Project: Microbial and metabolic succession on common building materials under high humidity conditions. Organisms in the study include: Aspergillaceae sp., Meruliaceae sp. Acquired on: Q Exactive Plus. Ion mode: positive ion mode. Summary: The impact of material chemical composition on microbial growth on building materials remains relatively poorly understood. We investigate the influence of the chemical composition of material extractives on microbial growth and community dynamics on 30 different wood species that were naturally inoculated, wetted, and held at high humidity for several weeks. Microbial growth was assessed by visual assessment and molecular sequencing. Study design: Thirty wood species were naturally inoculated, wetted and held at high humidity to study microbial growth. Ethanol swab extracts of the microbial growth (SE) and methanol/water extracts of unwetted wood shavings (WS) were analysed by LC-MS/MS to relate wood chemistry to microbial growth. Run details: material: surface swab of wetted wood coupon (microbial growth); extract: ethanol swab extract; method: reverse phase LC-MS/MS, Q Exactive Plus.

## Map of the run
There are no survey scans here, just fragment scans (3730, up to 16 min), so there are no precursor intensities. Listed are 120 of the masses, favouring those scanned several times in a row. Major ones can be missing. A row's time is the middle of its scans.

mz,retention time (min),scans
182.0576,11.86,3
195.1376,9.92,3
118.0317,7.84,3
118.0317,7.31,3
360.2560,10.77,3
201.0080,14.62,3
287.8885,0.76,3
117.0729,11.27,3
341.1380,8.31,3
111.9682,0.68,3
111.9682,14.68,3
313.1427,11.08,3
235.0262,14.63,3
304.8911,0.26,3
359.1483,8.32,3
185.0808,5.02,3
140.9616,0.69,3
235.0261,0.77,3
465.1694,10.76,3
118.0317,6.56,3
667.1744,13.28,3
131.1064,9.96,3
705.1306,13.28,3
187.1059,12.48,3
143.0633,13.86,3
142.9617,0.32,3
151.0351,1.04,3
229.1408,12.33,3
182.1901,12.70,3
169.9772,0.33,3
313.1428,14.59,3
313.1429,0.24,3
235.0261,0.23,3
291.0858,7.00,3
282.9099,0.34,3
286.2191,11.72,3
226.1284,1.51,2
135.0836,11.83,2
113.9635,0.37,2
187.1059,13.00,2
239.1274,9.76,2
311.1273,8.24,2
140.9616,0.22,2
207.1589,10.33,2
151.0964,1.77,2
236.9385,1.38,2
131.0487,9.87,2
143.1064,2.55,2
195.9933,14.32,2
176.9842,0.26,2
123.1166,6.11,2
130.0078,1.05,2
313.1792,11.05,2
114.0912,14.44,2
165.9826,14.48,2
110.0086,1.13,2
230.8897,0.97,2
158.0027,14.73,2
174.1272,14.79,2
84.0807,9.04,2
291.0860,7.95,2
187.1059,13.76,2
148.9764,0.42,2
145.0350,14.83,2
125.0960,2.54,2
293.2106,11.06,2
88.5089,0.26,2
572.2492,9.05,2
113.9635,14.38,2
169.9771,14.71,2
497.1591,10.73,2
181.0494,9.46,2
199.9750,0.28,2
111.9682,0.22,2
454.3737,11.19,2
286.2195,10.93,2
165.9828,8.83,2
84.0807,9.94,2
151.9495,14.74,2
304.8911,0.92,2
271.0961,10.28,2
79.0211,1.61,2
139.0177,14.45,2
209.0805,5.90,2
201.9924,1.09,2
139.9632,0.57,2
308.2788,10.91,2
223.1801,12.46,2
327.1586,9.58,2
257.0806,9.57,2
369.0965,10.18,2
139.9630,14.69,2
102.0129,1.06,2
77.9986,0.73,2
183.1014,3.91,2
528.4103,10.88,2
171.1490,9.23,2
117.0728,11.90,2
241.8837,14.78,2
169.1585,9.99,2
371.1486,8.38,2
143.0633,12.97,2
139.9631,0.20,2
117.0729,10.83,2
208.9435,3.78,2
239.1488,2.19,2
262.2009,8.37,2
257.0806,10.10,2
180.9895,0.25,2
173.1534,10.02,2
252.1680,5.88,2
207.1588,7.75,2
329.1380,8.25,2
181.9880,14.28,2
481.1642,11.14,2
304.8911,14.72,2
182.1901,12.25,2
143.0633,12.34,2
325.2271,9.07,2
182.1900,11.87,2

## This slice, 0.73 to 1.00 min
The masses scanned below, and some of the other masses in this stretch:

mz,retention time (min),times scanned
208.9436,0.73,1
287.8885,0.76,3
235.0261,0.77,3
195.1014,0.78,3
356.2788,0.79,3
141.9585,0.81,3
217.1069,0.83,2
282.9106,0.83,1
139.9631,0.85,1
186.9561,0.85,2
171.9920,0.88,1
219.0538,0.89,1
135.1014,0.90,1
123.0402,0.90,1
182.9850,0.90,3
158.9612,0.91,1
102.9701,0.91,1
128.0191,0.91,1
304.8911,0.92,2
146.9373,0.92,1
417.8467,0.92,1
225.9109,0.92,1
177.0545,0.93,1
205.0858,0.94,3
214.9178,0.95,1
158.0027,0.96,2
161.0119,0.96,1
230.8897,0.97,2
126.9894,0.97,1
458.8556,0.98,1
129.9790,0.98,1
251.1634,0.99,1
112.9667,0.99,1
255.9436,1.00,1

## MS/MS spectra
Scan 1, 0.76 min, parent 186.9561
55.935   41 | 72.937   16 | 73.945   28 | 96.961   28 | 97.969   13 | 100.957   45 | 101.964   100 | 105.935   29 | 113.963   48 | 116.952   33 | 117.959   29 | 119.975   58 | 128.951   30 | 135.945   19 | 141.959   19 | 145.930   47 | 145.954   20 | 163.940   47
Likely inorganic or metal-containing ion. Estimated probability 0.80.

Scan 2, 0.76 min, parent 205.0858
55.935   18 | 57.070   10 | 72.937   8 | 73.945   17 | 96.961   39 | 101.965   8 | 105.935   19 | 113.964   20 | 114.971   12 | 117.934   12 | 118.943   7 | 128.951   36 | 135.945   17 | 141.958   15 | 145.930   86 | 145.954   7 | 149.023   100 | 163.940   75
[M+H-H2O]+ of C12H14O4; best candidate, uncertain: Monobutyl phthalate, CCCCOC(=O)c1ccccc1C(=O)O. Much of the strong signal is not assigned to this ion.

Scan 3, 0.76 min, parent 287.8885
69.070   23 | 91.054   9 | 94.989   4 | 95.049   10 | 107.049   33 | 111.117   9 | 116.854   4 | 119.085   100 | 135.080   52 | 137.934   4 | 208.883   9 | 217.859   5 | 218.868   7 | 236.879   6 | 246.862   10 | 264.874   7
Likely inorganic or metal-containing ion. This scan alone may not settle the call. Estimated probability 0.78.

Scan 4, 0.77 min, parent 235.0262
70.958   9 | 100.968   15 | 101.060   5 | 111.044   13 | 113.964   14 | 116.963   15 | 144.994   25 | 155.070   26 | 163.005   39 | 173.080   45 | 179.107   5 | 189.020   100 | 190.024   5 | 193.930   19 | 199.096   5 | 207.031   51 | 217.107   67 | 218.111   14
Likely iron adduct ion: FeC7H15O5+. This scan alone may not settle the call. Estimated probability 0.88.

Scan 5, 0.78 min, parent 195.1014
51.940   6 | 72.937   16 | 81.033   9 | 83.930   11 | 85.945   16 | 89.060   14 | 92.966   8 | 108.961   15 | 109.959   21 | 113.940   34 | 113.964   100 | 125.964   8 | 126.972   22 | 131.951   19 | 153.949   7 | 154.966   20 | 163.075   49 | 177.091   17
Ion C11H15O3+, likely [M+H]+ of C11H14O3; structure open. Much of the strong signal is not assigned to this ion.

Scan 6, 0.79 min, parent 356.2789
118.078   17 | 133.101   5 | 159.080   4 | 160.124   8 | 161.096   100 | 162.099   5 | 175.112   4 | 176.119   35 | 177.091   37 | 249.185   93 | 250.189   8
[M+NH4]+ of C20H34O4; best candidate, uncertain: 1,4-bis(2-tert-butylperoxypropan-2-yl)benzene, CC(C)(C)OOC(C)(C)c1ccc(C(C)(C)OOC(C)(C)C)cc1. Estimated probability 0.57.
Peak assignments: 118.078: C9H10+• | 133.101: C10H13+ | 159.080: C11H11O+ | 161.096: C11H13O+ | 176.119: C12H16O+• | 177.091: C11H13O2+
Ranked candidates for C20H34O4 [M+NH4]+: 57% 1,4-bis(2-tert-butylperoxypropan-2-yl)benzene, CC(C)(C)OOC(C)(C)c1ccc(C(C)(C)OOC(C)(C)C)cc1 | 43% other

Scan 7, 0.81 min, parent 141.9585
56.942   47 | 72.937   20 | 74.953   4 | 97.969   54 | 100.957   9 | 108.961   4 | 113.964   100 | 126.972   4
Likely inorganic or metal-containing ion. Estimated probability 0.80.

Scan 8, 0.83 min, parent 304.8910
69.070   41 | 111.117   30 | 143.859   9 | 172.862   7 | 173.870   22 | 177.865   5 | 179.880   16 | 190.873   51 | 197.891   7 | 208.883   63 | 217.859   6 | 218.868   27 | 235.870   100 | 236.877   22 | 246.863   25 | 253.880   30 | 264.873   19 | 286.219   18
Likely inorganic or metal-containing ion. Estimated probability 0.80.

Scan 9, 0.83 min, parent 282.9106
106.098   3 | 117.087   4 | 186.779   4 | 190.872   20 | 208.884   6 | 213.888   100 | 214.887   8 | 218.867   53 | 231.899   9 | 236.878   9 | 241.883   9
Likely inorganic or metal-containing ion. Estimated probability 0.80.

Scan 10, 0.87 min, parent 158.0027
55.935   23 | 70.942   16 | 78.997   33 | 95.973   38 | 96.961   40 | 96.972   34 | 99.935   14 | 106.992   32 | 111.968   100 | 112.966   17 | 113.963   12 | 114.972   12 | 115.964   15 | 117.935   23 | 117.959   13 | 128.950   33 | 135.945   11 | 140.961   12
Likely inorganic or metal-containing ion. Estimated probability 0.80.

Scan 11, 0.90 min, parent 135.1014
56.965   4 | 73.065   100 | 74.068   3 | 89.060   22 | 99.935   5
[M+H]+ of C6H14O3; best candidate, uncertain: 2-(2-Ethoxyethoxy)ethanol, CCOCCOCCO. Estimated probability 0.66. Class: Organooxygen compounds. This scan alone may not settle the call.
Peak assignments: 73.065: C4H9O+ (C2H6O2 lost) | 89.060: C4H9O2+ (C2H6O lost)
Ranked candidates for C6H14O3 [M+H]+: 66% 2-(2-Ethoxyethoxy)ethanol, CCOCCOCCO | 34% other

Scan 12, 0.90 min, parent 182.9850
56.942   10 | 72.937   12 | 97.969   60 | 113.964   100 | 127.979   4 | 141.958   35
Likely inorganic or metal-containing ion. Estimated probability 0.80.

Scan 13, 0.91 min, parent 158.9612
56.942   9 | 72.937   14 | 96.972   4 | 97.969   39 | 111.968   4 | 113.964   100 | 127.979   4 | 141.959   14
Likely inorganic or metal-containing ion. Estimated probability 0.80.

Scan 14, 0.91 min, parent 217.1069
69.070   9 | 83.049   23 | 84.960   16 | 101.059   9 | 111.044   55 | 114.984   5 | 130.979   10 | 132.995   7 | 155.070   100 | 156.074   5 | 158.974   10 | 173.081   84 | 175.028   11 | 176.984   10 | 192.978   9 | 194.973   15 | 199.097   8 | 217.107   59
[M+H]+ of C10H16O5; a weak lead is Lactone G (AA-DEG), O=C1CCCCC(=O)OCCOCCO1 or something close to it. Estimated probability 0.64.
Peak assignments: 69.070: C5H9+ | 83.049: C5H7O+ | 101.059: C5H9O2+ | 111.044: C6H7O2+ | 155.070: C8H11O3+ (C2H6O2 lost) | 173.081: C8H13O4+ (C2H4O lost) | 199.097: C10H15O4+ (H2O lost) | 217.107: C10H17O5+ precursor
Ranked candidates: 32% Lactone G (AA-DEG), O=C1CCCCC(=O)OCCOCCO1 as [M+H]+ | 7% bis(2-hydroxyethyl) hexanedioate, O=C(CCCCC(=O)OCCO)OCCO as [M+H-H2O]+ | 6% 6-[2-(2-hydroxyethoxy)ethoxy]-6-oxohexanoic acid, O=C(O)CCCCC(=O)OCCOCCO as [M+H-H2O]+ | 55% other

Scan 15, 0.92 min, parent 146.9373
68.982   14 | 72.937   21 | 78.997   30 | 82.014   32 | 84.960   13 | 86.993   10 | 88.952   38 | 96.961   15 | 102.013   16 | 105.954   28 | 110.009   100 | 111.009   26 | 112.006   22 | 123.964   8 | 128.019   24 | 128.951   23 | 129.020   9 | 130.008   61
Likely inorganic or metal-containing ion. This scan alone may not settle the call. Estimated probability 0.78.

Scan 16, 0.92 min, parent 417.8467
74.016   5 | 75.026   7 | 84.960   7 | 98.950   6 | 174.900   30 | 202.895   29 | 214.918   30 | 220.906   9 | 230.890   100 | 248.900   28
Likely inorganic or metal-containing ion. Estimated probability 0.80.

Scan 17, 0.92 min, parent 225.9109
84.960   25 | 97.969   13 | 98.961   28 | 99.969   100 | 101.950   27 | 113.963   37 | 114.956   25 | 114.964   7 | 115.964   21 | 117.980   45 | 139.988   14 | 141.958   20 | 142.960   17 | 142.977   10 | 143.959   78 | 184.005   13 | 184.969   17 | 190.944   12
Likely inorganic or metal-containing ion. Estimated probability 0.80.

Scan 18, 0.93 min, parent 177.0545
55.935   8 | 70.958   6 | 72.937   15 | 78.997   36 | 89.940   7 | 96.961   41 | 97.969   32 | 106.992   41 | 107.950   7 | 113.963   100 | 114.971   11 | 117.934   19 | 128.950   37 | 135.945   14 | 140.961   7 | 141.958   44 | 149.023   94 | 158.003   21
Best ion formula, uncertain: C10H9O3+. Much of the strong signal is not assigned to this ion.

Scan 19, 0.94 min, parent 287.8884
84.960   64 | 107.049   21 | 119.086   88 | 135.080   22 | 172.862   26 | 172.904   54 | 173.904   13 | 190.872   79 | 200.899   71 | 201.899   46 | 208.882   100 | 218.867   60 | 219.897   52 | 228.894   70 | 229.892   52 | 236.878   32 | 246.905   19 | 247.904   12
Likely inorganic or metal-containing ion. Estimated probability 0.80.

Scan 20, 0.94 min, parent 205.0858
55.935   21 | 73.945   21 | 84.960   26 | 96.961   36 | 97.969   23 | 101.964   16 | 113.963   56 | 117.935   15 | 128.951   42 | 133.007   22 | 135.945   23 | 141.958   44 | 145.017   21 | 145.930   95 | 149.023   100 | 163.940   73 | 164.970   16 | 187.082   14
Best ion formula, uncertain: C12H13O3+. Much of the strong signal is not assigned to this ion.

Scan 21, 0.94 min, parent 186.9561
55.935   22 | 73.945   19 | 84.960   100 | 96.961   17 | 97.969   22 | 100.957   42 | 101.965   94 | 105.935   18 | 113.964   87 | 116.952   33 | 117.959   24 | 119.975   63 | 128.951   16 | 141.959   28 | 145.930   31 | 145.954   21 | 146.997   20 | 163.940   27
Likely inorganic or metal-containing ion. Estimated probability 0.80.

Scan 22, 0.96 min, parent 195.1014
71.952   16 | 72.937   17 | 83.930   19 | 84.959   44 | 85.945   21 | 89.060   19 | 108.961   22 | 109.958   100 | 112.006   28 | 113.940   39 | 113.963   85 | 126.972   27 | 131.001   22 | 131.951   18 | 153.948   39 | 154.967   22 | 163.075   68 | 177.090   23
Ion C11H15O3+, likely [M+H]+ of C11H14O3; structure open. Much of the strong signal is not assigned to this ion.

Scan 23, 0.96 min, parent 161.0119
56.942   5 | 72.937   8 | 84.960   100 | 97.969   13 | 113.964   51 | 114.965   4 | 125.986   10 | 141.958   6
Likely inorganic or metal-containing ion. Estimated probability 0.80.

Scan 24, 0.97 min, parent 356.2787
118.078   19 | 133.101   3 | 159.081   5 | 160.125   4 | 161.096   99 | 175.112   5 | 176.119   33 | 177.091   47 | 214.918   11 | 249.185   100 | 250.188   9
Best ion formula, uncertain: C20H38NO4+. Estimated probability 0.78.
Peak assignments: 118.078: C9H10+• | 159.081: C11H11O+ | 161.096: C11H13O+ | 175.112: C12H15O+ | 176.119: C12H16O+• | 177.091: C11H13O2+

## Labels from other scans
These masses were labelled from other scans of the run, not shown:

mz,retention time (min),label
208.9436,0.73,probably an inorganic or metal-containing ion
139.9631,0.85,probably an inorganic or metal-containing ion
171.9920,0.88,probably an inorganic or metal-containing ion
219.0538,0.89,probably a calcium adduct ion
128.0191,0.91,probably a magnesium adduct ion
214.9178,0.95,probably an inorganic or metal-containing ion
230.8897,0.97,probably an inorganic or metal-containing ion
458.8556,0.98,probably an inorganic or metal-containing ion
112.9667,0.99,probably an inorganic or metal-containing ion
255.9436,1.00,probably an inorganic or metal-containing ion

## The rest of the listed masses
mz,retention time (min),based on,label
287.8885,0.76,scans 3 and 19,probably an inorganic or metal-containing ion
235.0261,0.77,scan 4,probably an iron adduct ion
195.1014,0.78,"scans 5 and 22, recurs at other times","probably C11H14O3 [M+H]+ (the spectrum may be mixed) (perhaps background, or a peak's tail)"
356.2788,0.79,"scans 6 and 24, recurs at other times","tentatively 1,4-bis(2-tert-butylperoxypropan-2-yl)benzene, C20H34O4 [M+NH4]+, usually a lab contaminant (perhaps background, or a peak's tail)"
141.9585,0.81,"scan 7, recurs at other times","probably an inorganic or metal-containing ion (perhaps background, or a peak's tail)"
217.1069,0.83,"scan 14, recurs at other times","tentatively Lactone G (AA-DEG) or an isomer, C10H16O5 [M+H]+, usually a lab contaminant (perhaps background, or a peak's tail)"
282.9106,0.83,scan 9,probably an inorganic or metal-containing ion
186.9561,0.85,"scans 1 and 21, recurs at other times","probably an inorganic or metal-containing ion (perhaps background, or a peak's tail)"
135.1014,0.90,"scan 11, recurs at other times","tentatively 2-(2-Ethoxyethoxy)ethanol, C6H14O3 [M+H]+, usually a lab contaminant (perhaps background, or a peak's tail)"
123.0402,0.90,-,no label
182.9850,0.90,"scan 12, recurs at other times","probably an inorganic or metal-containing ion (perhaps background, or a peak's tail)"
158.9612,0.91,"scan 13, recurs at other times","probably an inorganic or metal-containing ion (perhaps background, or a peak's tail)"
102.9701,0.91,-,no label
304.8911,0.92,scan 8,probably an inorganic or metal-containing ion
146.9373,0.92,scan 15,probably an inorganic or metal-containing ion
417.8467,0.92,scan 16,probably an inorganic or metal-containing ion
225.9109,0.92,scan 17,probably an inorganic or metal-containing ion
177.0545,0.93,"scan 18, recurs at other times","tentatively C10H9O3+ (the spectrum may be mixed) (perhaps background, or a peak's tail)"
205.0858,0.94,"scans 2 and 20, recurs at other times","tentatively Monobutyl phthalate, C12H14O4 [M+H-H2O]+ (the spectrum may be mixed), usually a lab contaminant (perhaps background, or a peak's tail)"
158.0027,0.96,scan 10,probably an inorganic or metal-containing ion
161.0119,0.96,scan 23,probably an inorganic or metal-containing ion
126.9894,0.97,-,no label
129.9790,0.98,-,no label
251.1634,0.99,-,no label